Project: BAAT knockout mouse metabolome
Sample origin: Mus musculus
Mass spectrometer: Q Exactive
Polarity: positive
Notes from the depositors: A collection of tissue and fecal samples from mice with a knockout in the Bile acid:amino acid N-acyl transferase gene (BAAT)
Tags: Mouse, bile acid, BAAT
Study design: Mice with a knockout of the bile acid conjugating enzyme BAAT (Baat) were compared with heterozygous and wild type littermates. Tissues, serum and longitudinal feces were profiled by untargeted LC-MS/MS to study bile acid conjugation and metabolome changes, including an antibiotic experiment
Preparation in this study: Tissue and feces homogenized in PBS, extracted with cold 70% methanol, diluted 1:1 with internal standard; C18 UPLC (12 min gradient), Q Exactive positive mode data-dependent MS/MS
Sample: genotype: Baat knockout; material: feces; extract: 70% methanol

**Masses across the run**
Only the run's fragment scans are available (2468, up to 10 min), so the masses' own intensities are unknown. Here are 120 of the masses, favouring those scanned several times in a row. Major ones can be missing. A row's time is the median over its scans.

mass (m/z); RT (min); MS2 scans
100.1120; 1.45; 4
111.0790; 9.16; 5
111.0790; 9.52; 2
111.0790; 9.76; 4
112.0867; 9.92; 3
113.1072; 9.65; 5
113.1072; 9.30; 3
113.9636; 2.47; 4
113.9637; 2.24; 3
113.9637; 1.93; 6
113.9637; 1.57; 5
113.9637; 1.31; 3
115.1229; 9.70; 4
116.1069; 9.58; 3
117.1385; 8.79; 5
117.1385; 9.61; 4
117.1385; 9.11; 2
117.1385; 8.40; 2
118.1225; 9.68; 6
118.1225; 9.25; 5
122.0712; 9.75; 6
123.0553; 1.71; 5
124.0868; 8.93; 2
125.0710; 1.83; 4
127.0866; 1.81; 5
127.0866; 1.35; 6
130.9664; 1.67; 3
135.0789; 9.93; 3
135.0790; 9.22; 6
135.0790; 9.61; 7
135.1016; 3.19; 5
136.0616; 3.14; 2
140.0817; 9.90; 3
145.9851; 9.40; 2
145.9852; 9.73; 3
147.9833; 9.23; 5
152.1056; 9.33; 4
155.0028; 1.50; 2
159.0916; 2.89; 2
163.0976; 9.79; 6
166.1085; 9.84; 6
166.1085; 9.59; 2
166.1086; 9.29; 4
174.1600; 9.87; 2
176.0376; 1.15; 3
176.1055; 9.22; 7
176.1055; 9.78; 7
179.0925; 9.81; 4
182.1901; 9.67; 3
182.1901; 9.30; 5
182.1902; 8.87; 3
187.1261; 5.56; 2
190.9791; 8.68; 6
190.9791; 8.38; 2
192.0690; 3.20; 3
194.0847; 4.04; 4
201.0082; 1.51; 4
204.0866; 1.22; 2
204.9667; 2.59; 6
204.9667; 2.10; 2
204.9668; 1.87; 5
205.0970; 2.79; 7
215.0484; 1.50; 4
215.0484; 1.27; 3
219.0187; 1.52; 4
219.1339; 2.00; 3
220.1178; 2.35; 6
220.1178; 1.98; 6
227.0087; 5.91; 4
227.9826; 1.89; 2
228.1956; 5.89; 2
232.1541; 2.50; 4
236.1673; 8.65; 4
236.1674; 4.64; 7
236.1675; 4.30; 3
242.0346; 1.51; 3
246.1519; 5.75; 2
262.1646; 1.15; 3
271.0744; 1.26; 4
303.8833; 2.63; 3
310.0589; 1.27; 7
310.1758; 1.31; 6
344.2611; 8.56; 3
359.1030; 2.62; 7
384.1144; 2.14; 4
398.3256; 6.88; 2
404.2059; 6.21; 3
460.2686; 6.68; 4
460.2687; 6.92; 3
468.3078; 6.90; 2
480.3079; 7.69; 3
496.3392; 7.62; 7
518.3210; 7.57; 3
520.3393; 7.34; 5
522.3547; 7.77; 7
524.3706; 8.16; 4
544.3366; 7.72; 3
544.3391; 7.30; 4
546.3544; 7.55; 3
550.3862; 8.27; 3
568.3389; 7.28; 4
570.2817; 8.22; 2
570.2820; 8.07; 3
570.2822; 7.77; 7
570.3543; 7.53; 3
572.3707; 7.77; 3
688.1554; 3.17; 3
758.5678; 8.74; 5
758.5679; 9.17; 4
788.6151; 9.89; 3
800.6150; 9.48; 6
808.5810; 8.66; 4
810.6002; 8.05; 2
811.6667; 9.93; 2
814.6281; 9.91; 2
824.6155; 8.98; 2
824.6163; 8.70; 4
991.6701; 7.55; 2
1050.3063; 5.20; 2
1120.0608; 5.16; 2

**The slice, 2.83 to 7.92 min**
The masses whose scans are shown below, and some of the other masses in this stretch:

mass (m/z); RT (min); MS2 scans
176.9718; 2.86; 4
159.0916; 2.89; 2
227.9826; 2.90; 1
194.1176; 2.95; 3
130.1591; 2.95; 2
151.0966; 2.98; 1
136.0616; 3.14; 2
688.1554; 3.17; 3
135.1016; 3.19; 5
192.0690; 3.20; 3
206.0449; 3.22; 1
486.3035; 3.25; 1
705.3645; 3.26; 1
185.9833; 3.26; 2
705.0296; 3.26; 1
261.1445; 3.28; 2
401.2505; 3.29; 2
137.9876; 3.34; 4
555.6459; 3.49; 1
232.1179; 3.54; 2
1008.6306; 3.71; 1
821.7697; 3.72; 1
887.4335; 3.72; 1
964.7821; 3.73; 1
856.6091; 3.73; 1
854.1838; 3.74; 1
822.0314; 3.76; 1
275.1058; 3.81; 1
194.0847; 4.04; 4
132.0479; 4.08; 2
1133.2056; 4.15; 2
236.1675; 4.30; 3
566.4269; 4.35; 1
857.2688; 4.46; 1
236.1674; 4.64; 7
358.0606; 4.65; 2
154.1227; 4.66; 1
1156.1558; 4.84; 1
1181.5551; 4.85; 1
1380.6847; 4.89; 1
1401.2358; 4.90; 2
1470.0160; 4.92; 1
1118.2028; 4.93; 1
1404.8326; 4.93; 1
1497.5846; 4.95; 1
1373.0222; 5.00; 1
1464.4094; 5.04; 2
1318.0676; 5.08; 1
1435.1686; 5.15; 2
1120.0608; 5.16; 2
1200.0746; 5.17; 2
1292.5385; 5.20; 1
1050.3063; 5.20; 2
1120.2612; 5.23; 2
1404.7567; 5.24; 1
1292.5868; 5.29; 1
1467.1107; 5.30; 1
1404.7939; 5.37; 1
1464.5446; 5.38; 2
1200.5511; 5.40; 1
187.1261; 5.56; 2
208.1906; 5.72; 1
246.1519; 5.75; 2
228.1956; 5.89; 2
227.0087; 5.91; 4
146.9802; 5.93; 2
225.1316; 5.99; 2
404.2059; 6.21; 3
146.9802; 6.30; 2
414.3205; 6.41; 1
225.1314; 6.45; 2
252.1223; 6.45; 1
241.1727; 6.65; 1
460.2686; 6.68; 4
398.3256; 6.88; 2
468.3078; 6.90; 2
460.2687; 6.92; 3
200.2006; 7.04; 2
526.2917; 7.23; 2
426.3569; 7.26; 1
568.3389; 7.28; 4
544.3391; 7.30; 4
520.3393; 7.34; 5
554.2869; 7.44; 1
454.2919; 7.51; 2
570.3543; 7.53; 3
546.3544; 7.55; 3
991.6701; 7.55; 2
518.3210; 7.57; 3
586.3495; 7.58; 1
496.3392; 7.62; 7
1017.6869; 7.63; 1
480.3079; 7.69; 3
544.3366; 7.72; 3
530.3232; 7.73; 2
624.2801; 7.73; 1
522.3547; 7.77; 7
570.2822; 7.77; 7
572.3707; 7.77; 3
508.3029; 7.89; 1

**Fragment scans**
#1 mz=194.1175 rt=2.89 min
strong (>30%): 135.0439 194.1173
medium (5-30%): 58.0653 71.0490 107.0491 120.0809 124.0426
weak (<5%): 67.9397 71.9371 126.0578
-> [M]+ of C11H16NO2; best candidate, uncertain: (4-carboxyphenyl)methyl-trimethylazanium, C[N+](C)(C)Cc1ccc(C(=O)O)cc1.
Chance of each structure for C11H16NO2 [M]+:
  0.56 (4-carboxyphenyl)methyl-trimethylazanium, C[N+](C)(C)Cc1ccc(C(=O)O)cc1
  0.06 (3-carboxyphenyl)methyl-trimethylazanium, C[N+](C)(C)Cc1cccc(C(=O)O)c1
  0.38 none of these
Peak formulas, by exact mass:
  m/z 194.1173 C11H16NO2+ precursor
  m/z 135.0439 C8H7O2+ (C3H9N lost)
  m/z 120.0809 C8H10N+ (C3H6O2 lost)
  m/z 107.0491 C7H7O+ (C4H9NO lost)
  m/z 71.0490 C4H7O+ (C7H9NO lost)
  m/z 58.0653 C3H8N+ (C8H8O2 lost)

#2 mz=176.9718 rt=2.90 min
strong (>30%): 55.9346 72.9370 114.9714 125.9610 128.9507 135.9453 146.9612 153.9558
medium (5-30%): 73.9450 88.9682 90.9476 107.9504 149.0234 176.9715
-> Reads as inorganic or metal-containing ion.

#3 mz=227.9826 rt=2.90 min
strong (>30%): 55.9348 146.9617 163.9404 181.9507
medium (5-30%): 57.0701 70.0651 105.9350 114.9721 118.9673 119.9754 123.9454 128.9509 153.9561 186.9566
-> Reads as inorganic or metal-containing ion.

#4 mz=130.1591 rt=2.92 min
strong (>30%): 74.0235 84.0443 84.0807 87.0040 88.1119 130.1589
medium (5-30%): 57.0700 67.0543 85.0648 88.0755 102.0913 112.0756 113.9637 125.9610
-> Ion formula probably C8H20N+.

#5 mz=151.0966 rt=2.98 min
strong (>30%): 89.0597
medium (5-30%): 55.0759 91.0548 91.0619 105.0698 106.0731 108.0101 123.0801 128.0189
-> Likely Triethylene glycol, OCCOCCOCCO (C6H14O4, [M+H]+). Likely class: Organooxygen compounds.
Chance of each structure for C6H14O4 [M+H]+:
  0.79 Triethylene glycol, OCCOCCOCCO
  0.21 none of these
Peak formulas, by exact mass:
  m/z 89.0597 C4H9O2+ from *CCOCCO

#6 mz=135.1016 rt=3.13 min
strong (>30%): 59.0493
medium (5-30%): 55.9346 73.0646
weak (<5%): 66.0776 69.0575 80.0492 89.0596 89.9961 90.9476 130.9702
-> Likely Diglyme, COCCOCCOC (C6H14O3, [M+H]+).
Chance of each structure for C6H14O3 [M+H]+:
  0.73 Diglyme, COCCOCCOC
  0.27 none of these
Peak formulas, by exact mass:
  m/z 73.0646 C4H9O+ (C2H6O2 lost)
  m/z 59.0493 C3H7O+ (C3H8O2 lost)

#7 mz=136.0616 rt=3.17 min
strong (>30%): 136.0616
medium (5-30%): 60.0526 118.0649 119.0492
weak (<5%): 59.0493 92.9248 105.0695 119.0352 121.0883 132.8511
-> Ion formula probably C5H6N5+.

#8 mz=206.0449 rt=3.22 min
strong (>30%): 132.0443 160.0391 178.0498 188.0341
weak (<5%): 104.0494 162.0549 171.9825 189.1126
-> [M+H]+ of C10H7NO4; best candidate, uncertain: xanthurenic acid, O=C(O)c1cc(O)c2cccc(O)c2n1.
Chance of each structure for C10H7NO4 [M+H]+:
  0.64 xanthurenic acid, O=C(O)c1cc(O)c2cccc(O)c2n1
  0.36 none of these
Peak formulas, by exact mass:
  m/z 188.0341 C10H6NO3+ (H2O lost)
  m/z 178.0498 C9H8NO3+ (CO lost)
  m/z 160.0391 C9H6NO2+ (CH2O2 lost)
  m/z 132.0443 C8H6NO+ (C2H2O3 lost)

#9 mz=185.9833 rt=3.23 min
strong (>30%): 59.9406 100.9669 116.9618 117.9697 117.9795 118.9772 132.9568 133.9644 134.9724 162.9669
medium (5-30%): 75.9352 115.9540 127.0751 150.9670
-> Reads as inorganic or metal-containing ion.

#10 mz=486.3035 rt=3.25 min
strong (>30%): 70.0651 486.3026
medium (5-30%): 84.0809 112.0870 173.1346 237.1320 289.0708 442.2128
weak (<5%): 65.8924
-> Likely formula C21H39N7O6 ([M+H]+, ion C21H40N7O6+). This scan alone may not settle the call.
Chance of each structure for C21H39N7O6 [M+H]+:
  0.07 CCC(C)C(NC(=O)C(NC(=O)C1CCCN1C(=O)C(N)CCCNC(=N)N)C(C)O)C(=O)O (in silico)
  0.05 CC(C)CC(NC(=O)C(NC(=O)C1CCCN1C(=O)C(N)CCCNC(=N)N)C(C)O)C(=O)O (in silico)
  0.88 none of these
Peak formulas, by exact mass:
  m/z 486.3026 C21H40N7O6+ precursor
  m/z 112.0870 C5H10N3+
  m/z 84.0809 C5H10N+
  m/z 70.0651 C4H8N+

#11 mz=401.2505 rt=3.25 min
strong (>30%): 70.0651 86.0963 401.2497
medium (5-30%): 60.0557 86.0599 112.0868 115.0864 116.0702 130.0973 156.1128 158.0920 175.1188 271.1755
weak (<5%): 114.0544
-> Ion formula probably C17H33N6O5+.
Peak formulas, by exact mass:
  m/z 401.2497 C17H33N6O5+ precursor
  m/z 271.1755 C12H23N4O3+ (C5H10N2O2 lost)
  m/z 175.1188 C6H15N4O2+
  m/z 158.0920 C6H12N3O2+
  m/z 156.1128 C7H14N3O+
  m/z 130.0973 C5H12N3O+
  m/z 116.0702 C5H10NO2+
  m/z 115.0864 C5H11N2O+
  m/z 114.0544 C5H8NO2+
  m/z 112.0868 C5H10N3+
  m/z 86.0963 C5H12N+
  m/z 86.0599 C4H8NO+
  m/z 70.0651 C4H8N+

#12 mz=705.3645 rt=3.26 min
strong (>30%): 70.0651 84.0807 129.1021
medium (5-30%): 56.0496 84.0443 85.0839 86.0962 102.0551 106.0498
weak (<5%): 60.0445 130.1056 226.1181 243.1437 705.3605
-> Low-mass fragments fit 129.1021 C6H13N2O+, 106.0498 C3H8NO3+, 102.0551 C4H8NO2+, 86.0962 C5H12N+, 84.0807 C5H10N+, 84.0443 C4H6NO+, 70.0651 C4H8N+, 56.0496 C3H6N+. Possible markers: 84.0807 (lysine or pipecolate immonium), 84.0443 (glutamate or glutamine fragment), 70.0651 (proline immonium). No formula scored well. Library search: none.

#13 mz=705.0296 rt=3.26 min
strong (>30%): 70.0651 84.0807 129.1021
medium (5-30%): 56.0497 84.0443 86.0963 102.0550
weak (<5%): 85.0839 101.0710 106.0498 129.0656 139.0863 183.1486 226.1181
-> Low-mass fragments fit 129.1021 C6H13N2O+, 102.0550 C4H8NO2+, 86.0963 C5H12N+, 84.0807 C5H10N+, 84.0443 C4H6NO+, 70.0651 C4H8N+, 56.0497 C3H6N+. Possible markers: 84.0807 (lysine or pipecolate immonium), 84.0443 (glutamate or glutamine fragment), 70.0651 (proline immonium). No formula scored well. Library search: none.

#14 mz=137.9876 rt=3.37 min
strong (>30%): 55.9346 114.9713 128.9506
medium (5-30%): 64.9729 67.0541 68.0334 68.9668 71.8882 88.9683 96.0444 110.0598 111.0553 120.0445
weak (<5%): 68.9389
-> Reads as inorganic or metal-containing ion.

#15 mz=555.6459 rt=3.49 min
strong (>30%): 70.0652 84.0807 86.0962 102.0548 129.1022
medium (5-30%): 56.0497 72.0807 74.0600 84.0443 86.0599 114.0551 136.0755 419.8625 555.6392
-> Low-mass fragments fit 136.0755 C8H10NO+, 129.1022 C6H13N2O+, 114.0551 C5H8NO2+, 102.0548 C4H8NO2+, 86.0962 C5H12N+, 86.0599 C4H8NO+, 84.0807 C5H10N+, 84.0443 C4H6NO+, 74.0600 C3H8NO+, 72.0807 C4H10N+, 70.0652 C4H8N+, 56.0497 C3H6N+. Possible markers: 86.0962 (leucine or isoleucine immonium), 84.0807 (lysine or pipecolate immonium), 84.0443 (glutamate or glutamine fragment). No formula scored well. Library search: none.

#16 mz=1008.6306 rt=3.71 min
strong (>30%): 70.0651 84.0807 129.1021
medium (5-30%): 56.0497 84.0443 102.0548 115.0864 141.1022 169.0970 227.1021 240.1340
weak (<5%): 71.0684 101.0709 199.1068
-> Low-mass fragments fit 169.0970 C8H13N2O2+, 141.1022 C7H13N2O+, 129.1021 C6H13N2O+, 115.0864 C5H11N2O+, 102.0548 C4H8NO2+, 84.0807 C5H10N+, 84.0443 C4H6NO+, 70.0651 C4H8N+, 56.0497 C3H6N+. Possible markers: 84.0807 (lysine or pipecolate immonium), 84.0443 (glutamate or glutamine fragment), 70.0651 (proline immonium). No formula scored well. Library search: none.

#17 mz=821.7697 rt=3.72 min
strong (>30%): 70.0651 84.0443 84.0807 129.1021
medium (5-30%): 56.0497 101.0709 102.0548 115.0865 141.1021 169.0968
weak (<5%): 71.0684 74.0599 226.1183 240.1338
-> Low-mass fragments fit 169.0968 C8H13N2O2+, 141.1021 C7H13N2O+, 129.1021 C6H13N2O+, 115.0865 C5H11N2O+, 102.0548 C4H8NO2+, 101.0709 C4H9N2O+, 84.0807 C5H10N+, 84.0443 C4H6NO+, 70.0651 C4H8N+, 56.0497 C3H6N+. Possible markers: 84.0807 (lysine or pipecolate immonium), 84.0443 (glutamate or glutamine fragment), 70.0651 (proline immonium). No formula scored well. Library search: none.

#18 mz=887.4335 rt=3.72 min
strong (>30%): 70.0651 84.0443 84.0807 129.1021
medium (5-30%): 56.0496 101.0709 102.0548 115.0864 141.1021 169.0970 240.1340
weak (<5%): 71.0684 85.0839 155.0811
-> Low-mass fragments fit 169.0970 C8H13N2O2+, 141.1021 C7H13N2O+, 129.1021 C6H13N2O+, 115.0864 C5H11N2O+, 102.0548 C4H8NO2+, 101.0709 C4H9N2O+, 84.0807 C5H10N+, 84.0443 C4H6NO+, 70.0651 C4H8N+, 56.0496 C3H6N+. Possible markers: 84.0807 (lysine or pipecolate immonium), 84.0443 (glutamate or glutamine fragment), 70.0651 (proline immonium). No formula scored well. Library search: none.

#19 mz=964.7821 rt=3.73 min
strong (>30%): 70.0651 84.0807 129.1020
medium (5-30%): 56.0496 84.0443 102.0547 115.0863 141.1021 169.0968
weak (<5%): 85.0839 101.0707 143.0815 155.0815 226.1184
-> Low-mass fragments fit 169.0968 C8H13N2O2+, 141.1021 C7H13N2O+, 129.1020 C6H13N2O+, 115.0863 C5H11N2O+, 102.0547 C4H8NO2+, 84.0807 C5H10N+, 84.0443 C4H6NO+, 70.0651 C4H8N+, 56.0496 C3H6N+. Possible markers: 84.0807 (lysine or pipecolate immonium), 84.0443 (glutamate or glutamine fragment), 70.0651 (proline immonium). No formula scored well. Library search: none.

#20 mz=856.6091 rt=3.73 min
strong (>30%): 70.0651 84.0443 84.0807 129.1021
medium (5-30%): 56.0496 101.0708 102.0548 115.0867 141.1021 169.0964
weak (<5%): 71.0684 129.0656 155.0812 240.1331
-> Low-mass fragments fit 141.1021 C7H13N2O+, 129.1021 C6H13N2O+, 115.0867 C5H11N2O+, 102.0548 C4H8NO2+, 101.0708 C4H9N2O+, 84.0807 C5H10N+, 84.0443 C4H6NO+, 70.0651 C4H8N+, 56.0496 C3H6N+. Possible markers: 84.0807 (lysine or pipecolate immonium), 84.0443 (glutamate or glutamine fragment), 70.0651 (proline immonium). No formula scored well. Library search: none.

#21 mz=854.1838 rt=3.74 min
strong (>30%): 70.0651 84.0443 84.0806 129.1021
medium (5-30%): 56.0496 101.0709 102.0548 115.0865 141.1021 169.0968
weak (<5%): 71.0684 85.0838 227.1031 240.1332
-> Low-mass fragments fit 169.0968 C8H13N2O2+, 141.1021 C7H13N2O+, 129.1021 C6H13N2O+, 115.0865 C5H11N2O+, 102.0548 C4H8NO2+, 101.0709 C4H9N2O+, 84.0806 C5H10N+, 84.0443 C4H6NO+, 70.0651 C4H8N+, 56.0496 C3H6N+. Possible markers: 84.0806 (lysine or pipecolate immonium), 84.0443 (glutamate or glutamine fragment), 70.0651 (proline immonium). No formula scored well. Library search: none.

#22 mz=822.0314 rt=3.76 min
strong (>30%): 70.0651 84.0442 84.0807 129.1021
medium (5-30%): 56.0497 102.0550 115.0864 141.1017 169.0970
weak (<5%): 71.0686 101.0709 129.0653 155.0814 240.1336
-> Low-mass fragments fit 169.0970 C8H13N2O2+, 141.1017 C7H13N2O+, 129.1021 C6H13N2O+, 115.0864 C5H11N2O+, 102.0550 C4H8NO2+, 84.0807 C5H10N+, 84.0442 C4H6NO+, 70.0651 C4H8N+, 56.0497 C3H6N+. Possible markers: 84.0807 (lysine or pipecolate immonium), 84.0442 (glutamate or glutamine fragment), 70.0651 (proline immonium). No formula scored well. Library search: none.

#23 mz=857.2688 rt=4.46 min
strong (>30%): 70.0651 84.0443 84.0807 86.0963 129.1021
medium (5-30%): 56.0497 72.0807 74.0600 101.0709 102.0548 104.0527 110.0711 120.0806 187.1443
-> Low-mass fragments fit 129.1021 C6H13N2O+, 120.0806 C8H10N+, 110.0711 C5H8N3+, 102.0548 C4H8NO2+, 101.0709 C4H9N2O+, 86.0963 C5H12N+, 84.0807 C5H10N+, 84.0443 C4H6NO+, 74.0600 C3H8NO+, 72.0807 C4H10N+, 70.0651 C4H8N+, 56.0497 C3H6N+. Possible markers: 110.0711 (histidine immonium), 86.0963 (leucine or isoleucine immonium), 84.0807 (lysine or pipecolate immonium). No formula scored well. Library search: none.

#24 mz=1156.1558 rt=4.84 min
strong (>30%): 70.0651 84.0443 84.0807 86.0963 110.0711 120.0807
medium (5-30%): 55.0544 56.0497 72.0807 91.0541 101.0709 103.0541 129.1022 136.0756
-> Low-mass fragments fit 136.0756 C8H10NO+, 129.1022 C6H13N2O+, 120.0807 C8H10N+, 110.0711 C5H8N3+, 103.0541 C8H7+, 101.0709 C4H9N2O+, 91.0541 C7H7+, 86.0963 C5H12N+, 84.0807 C5H10N+, 84.0443 C4H6NO+, 72.0807 C4H10N+, 70.0651 C4H8N+, 56.0497 C3H6N+, 55.0544 C4H7+. Possible markers: 136.0756 (tyrosine immonium), 120.0807 (phenylalanine immonium), 110.0711 (histidine immonium). No formula scored well. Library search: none.

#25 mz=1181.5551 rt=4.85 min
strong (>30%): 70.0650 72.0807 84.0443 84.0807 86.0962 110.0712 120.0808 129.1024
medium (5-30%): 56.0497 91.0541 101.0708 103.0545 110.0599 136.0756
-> Low-mass fragments fit 136.0756 C8H10NO+, 129.1024 C6H13N2O+, 120.0808 C8H10N+, 110.0712 C5H8N3+, 110.0599 C6H8NO+, 103.0545 C8H7+, 101.0708 C4H9N2O+, 91.0541 C7H7+, 86.0962 C5H12N+, 84.0807 C5H10N+, 84.0443 C4H6NO+, 72.0807 C4H10N+, 70.0650 C4H8N+, 56.0497 C3H6N+. Possible markers: 136.0756 (tyrosine immonium), 120.0808 (phenylalanine immonium), 110.0712 (histidine immonium). No formula scored well. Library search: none.

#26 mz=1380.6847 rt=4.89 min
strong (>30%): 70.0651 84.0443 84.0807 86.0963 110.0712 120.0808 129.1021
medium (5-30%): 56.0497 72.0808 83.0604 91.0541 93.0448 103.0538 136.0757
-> Low-mass fragments fit 136.0757 C8H10NO+, 129.1021 C6H13N2O+, 120.0808 C8H10N+, 110.0712 C5H8N3+, 103.0538 C8H7+, 93.0448 C5H5N2+, 91.0541 C7H7+, 86.0963 C5H12N+, 84.0807 C5H10N+, 84.0443 C4H6NO+, 83.0604 C4H7N2+, 72.0808 C4H10N+, 70.0651 C4H8N+, 56.0497 C3H6N+. Possible markers: 136.0757 (tyrosine immonium), 120.0808 (phenylalanine immonium), 110.0712 (histidine immonium). No formula scored well. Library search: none.

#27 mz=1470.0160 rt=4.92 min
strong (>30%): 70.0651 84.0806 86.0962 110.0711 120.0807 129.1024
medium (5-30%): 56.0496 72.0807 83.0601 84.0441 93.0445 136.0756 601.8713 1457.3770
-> Low-mass fragments fit 136.0756 C8H10NO+, 129.1024 C6H13N2O+, 120.0807 C8H10N+, 110.0711 C5H8N3+, 93.0445 C5H5N2+, 86.0962 C5H12N+, 84.0806 C5H10N+, 84.0441 C4H6NO+, 83.0601 C4H7N2+, 72.0807 C4H10N+, 70.0651 C4H8N+, 56.0496 C3H6N+. Possible markers: 120.0807 (phenylalanine immonium), 110.0711 (histidine immonium), 86.0962 (leucine or isoleucine immonium). No formula scored well. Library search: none.

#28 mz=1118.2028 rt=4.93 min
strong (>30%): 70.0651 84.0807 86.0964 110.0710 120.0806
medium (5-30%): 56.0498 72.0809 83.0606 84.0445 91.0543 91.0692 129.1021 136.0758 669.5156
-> Low-mass fragments fit 136.0758 C8H10NO+, 129.1021 C6H13N2O+, 120.0806 C8H10N+, 110.0710 C5H8N3+, 91.0543 C7H7+, 86.0964 C5H12N+, 84.0807 C5H10N+, 84.0445 C4H6NO+, 83.0606 C4H7N2+, 72.0809 C4H10N+, 70.0651 C4H8N+, 56.0498 C3H6N+. Possible markers: 120.0806 (phenylalanine immonium), 110.0710 (histidine immonium), 86.0964 (leucine or isoleucine immonium). No formula scored well. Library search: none.

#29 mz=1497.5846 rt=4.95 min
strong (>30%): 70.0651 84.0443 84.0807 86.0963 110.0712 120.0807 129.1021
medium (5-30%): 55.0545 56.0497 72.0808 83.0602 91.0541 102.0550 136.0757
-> Ion formula probably C70H86N14NaO22+. Another ion of the same compound would help confirm this.
Peak formulas, by exact mass:
  m/z 136.0757 C8H10NO+
  m/z 129.1021 C6H13N2O+
  m/z 120.0807 C8H10N+
  m/z 110.0712 C5H8N3+
  m/z 102.0550 C4H8NO2+
  m/z 91.0541 C7H7+
  m/z 86.0963 C5H12N+
  m/z 84.0807 C5H10N+
  m/z 84.0443 C4H6NO+
  m/z 83.0602 C4H7N2+
  m/z 72.0808 C4H10N+
  m/z 70.0651 C4H8N+
  m/z 56.0497 C3H6N+
  m/z 55.0545 C4H7+

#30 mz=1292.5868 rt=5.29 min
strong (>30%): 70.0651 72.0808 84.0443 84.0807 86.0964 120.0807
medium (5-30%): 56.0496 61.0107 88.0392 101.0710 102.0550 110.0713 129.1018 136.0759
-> Low-mass fragments fit 136.0759 C8H10NO+, 129.1018 C6H13N2O+, 120.0807 C8H10N+, 110.0713 C5H8N3+, 102.0550 C4H8NO2+, 101.0710 C4H9N2O+, 88.0392 C3H6NO2+, 86.0964 C5H12N+, 84.0807 C5H10N+, 84.0443 C4H6NO+, 72.0808 C4H10N+, 70.0651 C4H8N+, 56.0496 C3H6N+. Possible markers: 136.0759 (tyrosine immonium), 120.0807 (phenylalanine immonium), 110.0713 (histidine immonium). No formula scored well. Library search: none.

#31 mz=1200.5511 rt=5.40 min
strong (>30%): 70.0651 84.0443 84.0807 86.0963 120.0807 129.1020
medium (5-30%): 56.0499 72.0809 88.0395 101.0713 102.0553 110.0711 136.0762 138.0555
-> Low-mass fragments fit 129.1020 C6H13N2O+, 120.0807 C8H10N+, 110.0711 C5H8N3+, 102.0553 C4H8NO2+, 101.0713 C4H9N2O+, 88.0395 C3H6NO2+, 86.0963 C5H12N+, 84.0807 C5H10N+, 84.0443 C4H6NO+, 72.0809 C4H10N+, 70.0651 C4H8N+, 56.0499 C3H6N+. Possible markers: 120.0807 (phenylalanine immonium), 110.0711 (histidine immonium), 86.0963 (leucine or isoleucine immonium). No formula scored well. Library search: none.

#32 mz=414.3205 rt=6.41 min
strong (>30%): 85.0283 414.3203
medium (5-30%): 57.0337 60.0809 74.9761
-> Likely formula C23H43NO5 ([M+H]+, ion C23H44NO5+).
Peak formulas, by exact mass:
  m/z 414.3203 C23H44NO5+ precursor
  m/z 85.0283 C4H5O2+
  m/z 60.0809 C3H10N+
  m/z 57.0337 C3H5O+

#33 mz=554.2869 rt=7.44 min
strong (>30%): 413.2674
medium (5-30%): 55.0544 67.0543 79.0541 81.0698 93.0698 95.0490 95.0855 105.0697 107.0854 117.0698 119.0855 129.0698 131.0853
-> Mass differences fit C2H8NO4P to 413.2674. Low-mass fragments fit 131.0853 C10H11+, 129.0698 C10H9+, 119.0855 C9H11+, 117.0698 C9H9+, 107.0854 C8H11+, 105.0697 C8H9+, 95.0855 C7H11+, 95.0490 C6H7O+, 93.0698 C7H9+, 81.0698 C6H9+, 79.0541 C6H7+, 67.0543 C5H7+, 55.0544 C4H7+. Candidate ion formulas, none certain: C28H45NO8P+ 0.42. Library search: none.

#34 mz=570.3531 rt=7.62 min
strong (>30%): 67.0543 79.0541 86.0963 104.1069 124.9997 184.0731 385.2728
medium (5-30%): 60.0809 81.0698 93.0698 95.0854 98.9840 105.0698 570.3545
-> lysophosphatidylcholine; LPC 22:5; C30H52NO7P; [M+H]+.
Peak formulas, by exact mass:
  m/z 570.3545 C30H53NO7P+ precursor
  m/z 385.2728 C25H37O3+
  m/z 184.0731 C5H15NO4P+
  m/z 124.9997 C2H6O4P+
  m/z 105.0698 C8H9+
  m/z 104.1069 C5H14NO+
  m/z 98.9840 H4O4P+
  m/z 95.0854 C7H11+
  m/z 93.0698 C7H9+
  m/z 86.0963 C5H12N+
  m/z 81.0698 C6H9+
  m/z 79.0541 C6H7+
  m/z 67.0543 C5H7+
  m/z 60.0809 C3H10N+

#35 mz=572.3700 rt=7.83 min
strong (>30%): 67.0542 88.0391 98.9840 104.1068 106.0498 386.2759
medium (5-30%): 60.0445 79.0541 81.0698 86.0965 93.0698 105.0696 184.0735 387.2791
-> Tentatively the lipid LPC 22:4 or its isomer PC O-22:4 (C30H54NO7P, [M+H]+).
Peak formulas, by exact mass:
  m/z 184.0735 C5H15NO4P+
  m/z 106.0498 C3H8NO3+
  m/z 105.0696 C8H9+
  m/z 104.1068 C5H14NO+
  m/z 98.9840 H4O4P+
  m/z 93.0698 C7H9+
  m/z 88.0391 C3H6NO2+
  m/z 86.0965 C5H12N+
  m/z 81.0698 C6H9+
  m/z 79.0541 C6H7+
  m/z 67.0542 C5H7+
  m/z 60.0445 C2H6NO+

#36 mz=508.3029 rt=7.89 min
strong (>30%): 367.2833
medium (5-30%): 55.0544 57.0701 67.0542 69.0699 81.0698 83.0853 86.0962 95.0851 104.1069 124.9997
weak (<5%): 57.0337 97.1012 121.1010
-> Likely formula C24H46NO8P ([M+H]+, ion C24H47NO8P+).
Chance of each structure for C24H46NO8P [M+H]+:
  0.07 CCCCCCCCC=CCCCCCCCC(=O)OCC(COP(=O)(O)OCCN)OC=O (in silico)
  0.93 none of these
Peak formulas, by exact mass:
  m/z 367.2833 C22H39O4+ (C2H8NO4P lost)
  m/z 124.9997 C2H6O4P+
  m/z 121.1010 C9H13+
  m/z 104.1069 C5H14NO+
  m/z 97.1012 C7H13+
  m/z 95.0851 C7H11+
  m/z 86.0962 C5H12N+
  m/z 83.0853 C6H11+
  m/z 81.0698 C6H9+
  m/z 69.0699 C5H9+
  m/z 67.0542 C5H7+
  m/z 57.0701 C4H9+
  m/z 57.0337 C3H5O+
  m/z 55.0544 C4H7+

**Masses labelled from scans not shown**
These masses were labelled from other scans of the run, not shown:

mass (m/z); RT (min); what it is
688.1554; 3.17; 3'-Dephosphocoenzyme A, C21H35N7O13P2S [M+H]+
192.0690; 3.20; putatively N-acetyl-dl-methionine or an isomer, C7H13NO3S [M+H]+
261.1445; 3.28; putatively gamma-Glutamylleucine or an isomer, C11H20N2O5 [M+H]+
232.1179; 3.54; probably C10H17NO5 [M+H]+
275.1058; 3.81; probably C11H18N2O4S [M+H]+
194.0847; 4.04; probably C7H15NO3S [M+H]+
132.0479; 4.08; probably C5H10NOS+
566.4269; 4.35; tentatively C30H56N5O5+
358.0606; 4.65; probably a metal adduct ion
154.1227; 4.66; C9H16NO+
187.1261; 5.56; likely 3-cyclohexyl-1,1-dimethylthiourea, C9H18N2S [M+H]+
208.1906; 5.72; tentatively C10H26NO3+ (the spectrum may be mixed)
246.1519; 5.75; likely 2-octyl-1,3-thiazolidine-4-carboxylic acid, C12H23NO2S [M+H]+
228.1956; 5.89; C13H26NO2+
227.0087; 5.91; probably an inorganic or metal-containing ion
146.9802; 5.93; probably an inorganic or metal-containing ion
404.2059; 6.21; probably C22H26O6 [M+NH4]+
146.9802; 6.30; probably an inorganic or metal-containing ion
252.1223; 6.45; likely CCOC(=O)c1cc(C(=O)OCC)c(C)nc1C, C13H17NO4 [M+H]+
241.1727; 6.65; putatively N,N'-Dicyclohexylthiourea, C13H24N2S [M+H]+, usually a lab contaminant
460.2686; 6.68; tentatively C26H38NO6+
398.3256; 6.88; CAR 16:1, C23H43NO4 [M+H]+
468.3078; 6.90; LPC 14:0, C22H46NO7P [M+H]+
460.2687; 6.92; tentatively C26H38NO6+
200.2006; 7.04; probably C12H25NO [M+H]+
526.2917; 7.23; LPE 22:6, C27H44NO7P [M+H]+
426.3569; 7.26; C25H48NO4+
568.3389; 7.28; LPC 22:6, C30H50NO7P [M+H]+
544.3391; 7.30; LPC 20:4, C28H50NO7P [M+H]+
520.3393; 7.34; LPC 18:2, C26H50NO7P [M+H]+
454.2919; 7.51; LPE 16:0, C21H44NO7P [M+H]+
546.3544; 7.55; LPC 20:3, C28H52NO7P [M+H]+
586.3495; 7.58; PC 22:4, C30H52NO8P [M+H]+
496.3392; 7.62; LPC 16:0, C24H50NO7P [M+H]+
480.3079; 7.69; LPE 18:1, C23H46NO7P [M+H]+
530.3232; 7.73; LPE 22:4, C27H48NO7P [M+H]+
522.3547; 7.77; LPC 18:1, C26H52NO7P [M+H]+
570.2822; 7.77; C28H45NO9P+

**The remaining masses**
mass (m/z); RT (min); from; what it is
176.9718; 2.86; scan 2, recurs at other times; probably an inorganic or metal-containing ion (perhaps background, or a peak's tail)
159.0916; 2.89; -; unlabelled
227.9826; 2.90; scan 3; probably an inorganic or metal-containing ion
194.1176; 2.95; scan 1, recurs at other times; tentatively (4-carboxyphenyl)methyl-trimethylazanium, C11H16NO2 [M]+, usually a lab contaminant (perhaps background, or a peak's tail)
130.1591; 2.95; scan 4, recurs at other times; tentatively C8H20N+ (perhaps background, or a peak's tail)
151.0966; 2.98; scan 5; likely Triethylene glycol, C6H14O4 [M+H]+, usually a lab contaminant
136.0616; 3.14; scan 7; tentatively C5H6N5+
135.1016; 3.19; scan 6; likely Diglyme, C6H14O3 [M+H]+, usually a lab contaminant
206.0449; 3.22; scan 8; tentatively xanthurenic acid, C10H7NO4 [M+H]+
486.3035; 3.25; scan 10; probably C21H39N7O6 [M+H]+
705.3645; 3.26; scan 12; unlabelled
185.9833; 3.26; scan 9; probably an inorganic or metal-containing ion
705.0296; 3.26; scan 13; unlabelled
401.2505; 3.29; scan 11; tentatively C17H33N6O5+
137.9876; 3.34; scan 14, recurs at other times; probably an inorganic or metal-containing ion (perhaps background, or a peak's tail)
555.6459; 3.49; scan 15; unlabelled
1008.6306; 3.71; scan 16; unlabelled
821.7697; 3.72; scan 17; unlabelled
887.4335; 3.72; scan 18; unlabelled
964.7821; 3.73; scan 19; unlabelled
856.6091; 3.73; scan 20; unlabelled
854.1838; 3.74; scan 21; unlabelled
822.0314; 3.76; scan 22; unlabelled
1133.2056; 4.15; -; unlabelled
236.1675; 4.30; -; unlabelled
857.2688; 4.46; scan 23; unlabelled
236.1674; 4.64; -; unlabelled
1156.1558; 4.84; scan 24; unlabelled
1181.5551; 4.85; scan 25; unlabelled
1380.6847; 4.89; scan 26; unlabelled
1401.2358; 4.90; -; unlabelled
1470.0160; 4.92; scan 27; unlabelled
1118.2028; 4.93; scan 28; unlabelled
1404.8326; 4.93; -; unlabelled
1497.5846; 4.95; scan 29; tentatively C70H86N14NaO22+
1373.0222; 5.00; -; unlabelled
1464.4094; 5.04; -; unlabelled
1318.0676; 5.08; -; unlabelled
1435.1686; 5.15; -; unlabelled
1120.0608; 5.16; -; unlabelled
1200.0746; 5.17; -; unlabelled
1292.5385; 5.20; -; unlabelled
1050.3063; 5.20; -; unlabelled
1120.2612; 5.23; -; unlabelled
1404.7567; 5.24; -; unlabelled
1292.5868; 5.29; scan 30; unlabelled
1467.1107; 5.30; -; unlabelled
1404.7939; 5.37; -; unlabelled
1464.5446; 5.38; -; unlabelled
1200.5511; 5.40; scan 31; unlabelled
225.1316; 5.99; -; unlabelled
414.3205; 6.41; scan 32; probably C23H43NO5 [M+H]+
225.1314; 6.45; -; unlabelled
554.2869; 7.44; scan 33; unlabelled
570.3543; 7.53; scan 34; LPC 22:5, C30H52NO7P [M+H]+
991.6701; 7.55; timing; probably [2M+H]+ of the molecule that gives 496.3392 (LPC 16:0)
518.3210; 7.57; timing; probably [M+Na]+ of the molecule that gives 496.3392 (LPC 16:0)
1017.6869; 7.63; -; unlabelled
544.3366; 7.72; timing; probably [M+Na]+ of the molecule that gives 522.3547 (LPC 18:1)
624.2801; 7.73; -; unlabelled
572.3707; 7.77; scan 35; tentatively LPC 22:4 or its isomer PC O-22:4, C30H54NO7P [M+H]+
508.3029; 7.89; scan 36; probably C24H46NO8P [M+H]+

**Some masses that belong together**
- At 7.62 min, 3 masses probably come from one molecule, LPC 16:0 (C24H50NO7P): 496.3392 [M+H]+, 518.3210 [M+Na]+ and 991.6701 [2M+H]+.
- At 7.77 min, 2 masses probably come from one molecule, LPC 18:1 (C26H52NO7P): 522.3547 [M+H]+ and 544.3366 [M+Na]+.